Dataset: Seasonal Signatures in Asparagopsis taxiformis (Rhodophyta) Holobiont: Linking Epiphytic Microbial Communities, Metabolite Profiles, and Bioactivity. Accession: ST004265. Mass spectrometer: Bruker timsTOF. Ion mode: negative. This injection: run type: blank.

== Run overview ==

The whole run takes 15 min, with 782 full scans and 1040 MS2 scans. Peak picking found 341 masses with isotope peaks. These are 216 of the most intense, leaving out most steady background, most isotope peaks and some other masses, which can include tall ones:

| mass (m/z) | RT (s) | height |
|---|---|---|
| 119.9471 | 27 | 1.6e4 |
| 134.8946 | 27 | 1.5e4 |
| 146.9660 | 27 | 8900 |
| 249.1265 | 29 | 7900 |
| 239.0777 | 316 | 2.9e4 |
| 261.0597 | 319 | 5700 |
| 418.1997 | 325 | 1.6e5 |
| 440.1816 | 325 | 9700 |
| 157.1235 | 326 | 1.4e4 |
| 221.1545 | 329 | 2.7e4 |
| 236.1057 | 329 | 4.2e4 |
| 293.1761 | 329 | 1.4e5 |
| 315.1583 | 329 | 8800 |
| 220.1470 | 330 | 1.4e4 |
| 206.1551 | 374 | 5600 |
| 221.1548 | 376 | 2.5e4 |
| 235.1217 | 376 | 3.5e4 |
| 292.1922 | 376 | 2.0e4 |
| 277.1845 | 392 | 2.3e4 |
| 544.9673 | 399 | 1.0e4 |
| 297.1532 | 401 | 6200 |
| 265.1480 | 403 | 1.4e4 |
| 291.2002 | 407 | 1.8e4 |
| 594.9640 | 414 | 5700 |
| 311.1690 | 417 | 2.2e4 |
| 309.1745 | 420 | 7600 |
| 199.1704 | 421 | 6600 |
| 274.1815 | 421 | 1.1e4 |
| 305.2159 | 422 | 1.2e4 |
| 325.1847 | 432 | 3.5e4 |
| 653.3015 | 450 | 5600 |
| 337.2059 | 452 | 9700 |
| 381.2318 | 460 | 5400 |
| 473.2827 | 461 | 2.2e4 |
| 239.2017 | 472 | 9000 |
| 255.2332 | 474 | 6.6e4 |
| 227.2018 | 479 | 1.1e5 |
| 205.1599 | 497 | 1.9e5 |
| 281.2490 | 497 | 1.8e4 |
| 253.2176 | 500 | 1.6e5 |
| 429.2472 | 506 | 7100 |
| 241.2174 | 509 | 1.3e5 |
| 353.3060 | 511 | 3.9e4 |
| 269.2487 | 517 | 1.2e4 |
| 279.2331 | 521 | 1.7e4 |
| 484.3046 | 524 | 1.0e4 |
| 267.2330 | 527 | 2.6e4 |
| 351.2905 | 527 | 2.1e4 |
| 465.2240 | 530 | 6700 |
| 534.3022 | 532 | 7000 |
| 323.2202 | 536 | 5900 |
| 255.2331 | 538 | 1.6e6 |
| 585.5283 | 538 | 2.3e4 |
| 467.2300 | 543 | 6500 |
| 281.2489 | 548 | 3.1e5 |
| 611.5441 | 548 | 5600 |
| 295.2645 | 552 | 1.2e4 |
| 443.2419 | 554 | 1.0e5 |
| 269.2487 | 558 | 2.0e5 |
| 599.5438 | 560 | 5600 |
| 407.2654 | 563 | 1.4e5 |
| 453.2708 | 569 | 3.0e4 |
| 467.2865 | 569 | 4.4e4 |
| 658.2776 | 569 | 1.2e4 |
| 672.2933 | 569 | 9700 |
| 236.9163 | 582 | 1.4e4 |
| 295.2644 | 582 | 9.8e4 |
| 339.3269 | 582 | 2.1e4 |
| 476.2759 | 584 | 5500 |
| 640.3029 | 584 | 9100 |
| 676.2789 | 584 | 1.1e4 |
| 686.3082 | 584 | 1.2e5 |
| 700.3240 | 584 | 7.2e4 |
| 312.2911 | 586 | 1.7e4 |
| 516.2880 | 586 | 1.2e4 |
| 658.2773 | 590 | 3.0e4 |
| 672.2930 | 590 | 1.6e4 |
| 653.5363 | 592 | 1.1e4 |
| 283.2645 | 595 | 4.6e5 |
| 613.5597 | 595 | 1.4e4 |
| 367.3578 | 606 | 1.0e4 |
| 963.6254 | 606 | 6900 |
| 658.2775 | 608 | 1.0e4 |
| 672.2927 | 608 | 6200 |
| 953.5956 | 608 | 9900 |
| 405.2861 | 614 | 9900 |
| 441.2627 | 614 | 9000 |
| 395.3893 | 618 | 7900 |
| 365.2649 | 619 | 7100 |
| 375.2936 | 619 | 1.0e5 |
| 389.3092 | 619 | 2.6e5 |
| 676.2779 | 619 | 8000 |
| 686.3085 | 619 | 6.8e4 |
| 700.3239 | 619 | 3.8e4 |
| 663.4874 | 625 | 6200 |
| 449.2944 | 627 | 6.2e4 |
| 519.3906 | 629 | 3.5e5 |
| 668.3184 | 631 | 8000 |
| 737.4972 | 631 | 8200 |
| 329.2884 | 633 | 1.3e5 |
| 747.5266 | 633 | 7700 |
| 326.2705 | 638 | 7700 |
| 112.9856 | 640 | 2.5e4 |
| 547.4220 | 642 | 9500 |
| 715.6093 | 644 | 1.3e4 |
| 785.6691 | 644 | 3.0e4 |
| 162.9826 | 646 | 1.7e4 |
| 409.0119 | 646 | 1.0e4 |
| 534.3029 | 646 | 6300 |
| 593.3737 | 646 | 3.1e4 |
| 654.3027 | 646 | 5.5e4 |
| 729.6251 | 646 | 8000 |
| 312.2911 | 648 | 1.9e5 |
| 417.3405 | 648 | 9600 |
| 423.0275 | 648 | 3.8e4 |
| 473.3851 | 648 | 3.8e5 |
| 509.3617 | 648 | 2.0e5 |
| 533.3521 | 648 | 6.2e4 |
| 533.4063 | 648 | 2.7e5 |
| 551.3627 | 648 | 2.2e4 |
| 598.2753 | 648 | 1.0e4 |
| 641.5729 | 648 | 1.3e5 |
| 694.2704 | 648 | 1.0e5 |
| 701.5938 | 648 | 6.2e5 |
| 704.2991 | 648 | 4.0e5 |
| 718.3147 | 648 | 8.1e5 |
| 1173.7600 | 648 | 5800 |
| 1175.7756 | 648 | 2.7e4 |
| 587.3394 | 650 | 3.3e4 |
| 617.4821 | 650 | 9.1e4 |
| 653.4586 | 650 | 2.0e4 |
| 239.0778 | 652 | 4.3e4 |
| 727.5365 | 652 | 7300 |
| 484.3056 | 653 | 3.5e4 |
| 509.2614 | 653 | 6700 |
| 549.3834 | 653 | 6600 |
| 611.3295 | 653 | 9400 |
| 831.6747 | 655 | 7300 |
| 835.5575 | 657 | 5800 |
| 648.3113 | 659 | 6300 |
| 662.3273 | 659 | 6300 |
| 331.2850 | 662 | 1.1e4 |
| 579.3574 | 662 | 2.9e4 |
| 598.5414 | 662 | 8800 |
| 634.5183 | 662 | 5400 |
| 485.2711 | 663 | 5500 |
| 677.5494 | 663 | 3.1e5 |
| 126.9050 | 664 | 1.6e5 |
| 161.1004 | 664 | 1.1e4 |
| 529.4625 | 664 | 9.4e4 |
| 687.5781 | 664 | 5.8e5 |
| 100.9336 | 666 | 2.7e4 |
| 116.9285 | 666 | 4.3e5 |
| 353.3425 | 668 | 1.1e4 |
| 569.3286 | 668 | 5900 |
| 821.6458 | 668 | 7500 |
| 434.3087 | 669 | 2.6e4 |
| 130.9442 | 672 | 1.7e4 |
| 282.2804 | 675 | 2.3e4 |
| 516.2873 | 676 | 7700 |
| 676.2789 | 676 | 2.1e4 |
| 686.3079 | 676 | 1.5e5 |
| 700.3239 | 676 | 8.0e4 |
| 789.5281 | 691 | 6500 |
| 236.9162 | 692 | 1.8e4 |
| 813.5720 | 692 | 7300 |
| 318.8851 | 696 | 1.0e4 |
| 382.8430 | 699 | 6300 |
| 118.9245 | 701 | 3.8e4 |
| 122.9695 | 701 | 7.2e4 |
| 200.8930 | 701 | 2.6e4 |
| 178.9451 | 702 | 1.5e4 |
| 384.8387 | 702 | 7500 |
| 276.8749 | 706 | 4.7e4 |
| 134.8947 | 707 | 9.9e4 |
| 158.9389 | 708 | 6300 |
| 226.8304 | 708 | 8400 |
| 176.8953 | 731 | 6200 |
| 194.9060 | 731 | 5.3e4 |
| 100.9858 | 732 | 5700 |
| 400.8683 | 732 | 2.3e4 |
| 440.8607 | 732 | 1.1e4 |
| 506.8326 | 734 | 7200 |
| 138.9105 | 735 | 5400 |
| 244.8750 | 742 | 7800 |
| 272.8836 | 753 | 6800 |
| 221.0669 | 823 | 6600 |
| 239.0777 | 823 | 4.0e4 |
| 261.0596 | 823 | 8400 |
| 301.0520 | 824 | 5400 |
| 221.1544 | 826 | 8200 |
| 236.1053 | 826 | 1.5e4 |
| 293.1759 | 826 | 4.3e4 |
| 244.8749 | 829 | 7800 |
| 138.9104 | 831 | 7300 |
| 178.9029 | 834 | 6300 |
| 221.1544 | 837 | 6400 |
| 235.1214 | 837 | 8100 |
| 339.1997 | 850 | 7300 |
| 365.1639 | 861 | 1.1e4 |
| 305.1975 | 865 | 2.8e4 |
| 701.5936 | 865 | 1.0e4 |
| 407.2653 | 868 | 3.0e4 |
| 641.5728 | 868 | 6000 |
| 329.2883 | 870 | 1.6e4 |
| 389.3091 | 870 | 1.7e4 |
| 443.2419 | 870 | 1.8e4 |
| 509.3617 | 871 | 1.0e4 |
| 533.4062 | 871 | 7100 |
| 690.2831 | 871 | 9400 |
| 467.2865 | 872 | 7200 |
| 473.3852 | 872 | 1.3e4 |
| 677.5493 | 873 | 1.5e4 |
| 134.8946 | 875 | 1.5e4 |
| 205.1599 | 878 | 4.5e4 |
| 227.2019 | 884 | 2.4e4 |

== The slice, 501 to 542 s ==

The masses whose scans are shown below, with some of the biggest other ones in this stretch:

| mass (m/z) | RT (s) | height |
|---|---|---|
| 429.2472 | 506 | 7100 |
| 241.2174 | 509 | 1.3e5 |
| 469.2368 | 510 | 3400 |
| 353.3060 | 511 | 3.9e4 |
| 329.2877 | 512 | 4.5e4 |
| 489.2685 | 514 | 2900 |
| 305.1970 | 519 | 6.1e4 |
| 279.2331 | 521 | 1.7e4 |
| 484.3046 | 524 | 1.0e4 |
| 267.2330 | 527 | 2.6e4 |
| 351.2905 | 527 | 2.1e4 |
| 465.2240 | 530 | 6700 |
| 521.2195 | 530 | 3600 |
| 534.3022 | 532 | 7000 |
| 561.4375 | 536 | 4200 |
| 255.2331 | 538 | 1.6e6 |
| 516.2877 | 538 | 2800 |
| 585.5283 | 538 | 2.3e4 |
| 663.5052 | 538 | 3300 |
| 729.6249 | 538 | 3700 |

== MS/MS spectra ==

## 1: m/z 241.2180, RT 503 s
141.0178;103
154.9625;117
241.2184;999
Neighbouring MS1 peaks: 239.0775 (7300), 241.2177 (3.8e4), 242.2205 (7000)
Best ion formula, uncertain: C15H29O2-. A better scan would help confirm this.

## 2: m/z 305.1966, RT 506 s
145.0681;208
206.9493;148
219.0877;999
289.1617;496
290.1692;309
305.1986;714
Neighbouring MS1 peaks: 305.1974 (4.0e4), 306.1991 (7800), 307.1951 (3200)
Best ion formula, uncertain: C15H29O6-. A better scan would help confirm this.

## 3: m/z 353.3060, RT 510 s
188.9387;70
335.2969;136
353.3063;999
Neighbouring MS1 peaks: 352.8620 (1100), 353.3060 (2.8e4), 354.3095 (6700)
Ion formula C22H41O3-; adduct and structure open.
Peaks: 353.3063 C22H41O3- (precursor) | 335.2969 C22H39O2- (H2O lost)

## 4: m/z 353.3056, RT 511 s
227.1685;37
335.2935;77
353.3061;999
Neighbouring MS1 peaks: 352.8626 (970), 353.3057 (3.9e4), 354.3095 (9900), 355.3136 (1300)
Ion formula C22H41O3-; adduct and structure open. A better scan would help confirm this.

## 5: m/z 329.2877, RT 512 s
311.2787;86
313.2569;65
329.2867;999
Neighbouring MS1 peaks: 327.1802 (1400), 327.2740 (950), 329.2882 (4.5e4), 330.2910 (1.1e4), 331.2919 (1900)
Best ion formula, uncertain: C20H41OS-. A better scan would help confirm this.
Peaks: 329.2867 C20H41OS- (precursor) | 313.2569 C19H37OS- (CH4 lost) | 311.2787 C20H39S- (H2O lost)

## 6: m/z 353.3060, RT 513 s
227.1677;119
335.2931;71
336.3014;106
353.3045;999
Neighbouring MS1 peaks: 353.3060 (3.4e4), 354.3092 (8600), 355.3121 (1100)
Ion formula C22H41O3-; adduct and structure open. A better scan would help confirm this.

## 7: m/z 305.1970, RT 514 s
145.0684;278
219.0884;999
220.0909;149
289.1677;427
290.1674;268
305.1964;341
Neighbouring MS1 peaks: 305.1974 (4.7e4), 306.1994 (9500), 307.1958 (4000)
Best ion formula, uncertain: C15H29O6-. A better scan would help confirm this.

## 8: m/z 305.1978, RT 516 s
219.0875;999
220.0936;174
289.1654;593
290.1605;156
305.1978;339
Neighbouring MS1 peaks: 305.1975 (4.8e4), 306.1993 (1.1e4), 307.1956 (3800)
Best ion formula, uncertain: C15H29O6-. A better scan would help confirm this.
Peaks: 305.1978 C15H29O6- (precursor) | 289.1654 C14H25O6- (CH4 lost) | 219.0875 C9H15O6- (C6H14 lost)

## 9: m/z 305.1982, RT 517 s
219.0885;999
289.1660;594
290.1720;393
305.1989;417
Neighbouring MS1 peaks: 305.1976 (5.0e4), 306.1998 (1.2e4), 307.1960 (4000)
Best ion formula, uncertain: C15H29O6-. A better scan would help confirm this.
Peaks: 305.1989 C15H29O6- (precursor) | 289.1660 C14H25O6- (CH4 lost) | 219.0885 C9H15O6- (C6H14 lost)

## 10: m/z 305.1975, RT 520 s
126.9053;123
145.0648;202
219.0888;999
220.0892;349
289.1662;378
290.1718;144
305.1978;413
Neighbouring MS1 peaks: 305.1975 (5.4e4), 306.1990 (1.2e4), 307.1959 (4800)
Best ion formula, uncertain: C15H29O6-. A better scan would help confirm this.

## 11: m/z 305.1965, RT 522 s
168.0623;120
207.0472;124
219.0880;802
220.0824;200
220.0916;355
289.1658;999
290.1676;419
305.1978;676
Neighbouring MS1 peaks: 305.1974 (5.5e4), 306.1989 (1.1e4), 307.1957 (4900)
Best ion formula, uncertain: C15H29O6-. A better scan would help confirm this.
Peaks: 305.1978 C15H29O6- (precursor) | 289.1658 C14H25O6- (CH4 lost) | 219.0880 C9H15O6- (C6H14 lost)

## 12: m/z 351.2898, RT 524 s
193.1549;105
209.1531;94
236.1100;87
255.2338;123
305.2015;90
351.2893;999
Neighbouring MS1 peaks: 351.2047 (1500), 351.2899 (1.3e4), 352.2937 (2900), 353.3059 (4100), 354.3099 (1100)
Best ion formula, uncertain: C22H39O3-. A better scan would help confirm this.

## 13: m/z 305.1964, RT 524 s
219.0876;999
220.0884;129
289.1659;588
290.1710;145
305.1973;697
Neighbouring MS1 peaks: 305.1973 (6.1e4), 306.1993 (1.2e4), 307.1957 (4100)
Best ion formula, uncertain: C15H29O6-. A better scan would help confirm this.
Peaks: 305.1973 C15H29O6- (precursor) | 289.1659 C14H25O6- (CH4 lost) | 219.0876 C9H15O6- (C6H14 lost)

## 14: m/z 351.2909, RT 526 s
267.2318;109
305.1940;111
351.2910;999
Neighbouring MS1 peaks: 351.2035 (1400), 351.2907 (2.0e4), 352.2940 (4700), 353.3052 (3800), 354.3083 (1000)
Ion formula C22H39O3-; adduct and structure open. A better scan would help confirm this.

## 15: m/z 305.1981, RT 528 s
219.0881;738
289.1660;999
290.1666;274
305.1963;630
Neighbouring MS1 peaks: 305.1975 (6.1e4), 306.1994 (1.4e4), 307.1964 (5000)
Best ion formula, uncertain: C15H29O6-. A better scan would help confirm this.
Peaks: 305.1963 C15H29O6- (precursor) | 289.1660 C14H25O6- (CH4 lost) | 219.0881 C9H15O6- (C6H14 lost)

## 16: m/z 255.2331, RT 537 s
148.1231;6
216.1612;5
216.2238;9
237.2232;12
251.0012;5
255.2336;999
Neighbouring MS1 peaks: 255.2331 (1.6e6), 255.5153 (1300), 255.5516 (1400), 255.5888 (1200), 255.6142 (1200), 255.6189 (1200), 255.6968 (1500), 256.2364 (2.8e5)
Ion formula C16H31O2-; adduct and structure open.

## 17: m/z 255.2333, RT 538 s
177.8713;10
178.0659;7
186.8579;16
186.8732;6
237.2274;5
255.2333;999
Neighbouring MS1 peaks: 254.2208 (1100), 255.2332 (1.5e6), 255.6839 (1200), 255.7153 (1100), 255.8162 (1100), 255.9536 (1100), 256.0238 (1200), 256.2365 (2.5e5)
Best ion formula, uncertain: C16H31O2-.

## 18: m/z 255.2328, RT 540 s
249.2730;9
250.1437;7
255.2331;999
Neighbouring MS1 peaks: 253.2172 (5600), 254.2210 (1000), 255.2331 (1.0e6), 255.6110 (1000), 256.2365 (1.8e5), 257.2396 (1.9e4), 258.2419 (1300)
Best ion formula, uncertain: C16H31O2-. May be an in-source fragment.

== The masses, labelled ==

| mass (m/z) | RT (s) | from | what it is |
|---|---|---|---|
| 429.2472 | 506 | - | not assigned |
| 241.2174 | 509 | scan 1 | tentatively C15H29O2- |
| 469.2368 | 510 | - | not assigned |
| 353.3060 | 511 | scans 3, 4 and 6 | C22H41O3- |
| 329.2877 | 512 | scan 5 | tentatively C20H41OS- |
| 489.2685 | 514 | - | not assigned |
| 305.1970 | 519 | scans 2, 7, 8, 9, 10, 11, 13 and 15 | tentatively C15H29O6- |
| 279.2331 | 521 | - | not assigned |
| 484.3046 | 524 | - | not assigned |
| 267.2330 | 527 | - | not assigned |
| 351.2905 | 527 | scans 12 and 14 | tentatively C22H39O3- |
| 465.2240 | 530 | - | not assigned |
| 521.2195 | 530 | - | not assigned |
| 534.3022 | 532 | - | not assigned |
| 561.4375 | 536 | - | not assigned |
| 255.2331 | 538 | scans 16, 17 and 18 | probably C16H31O2- |
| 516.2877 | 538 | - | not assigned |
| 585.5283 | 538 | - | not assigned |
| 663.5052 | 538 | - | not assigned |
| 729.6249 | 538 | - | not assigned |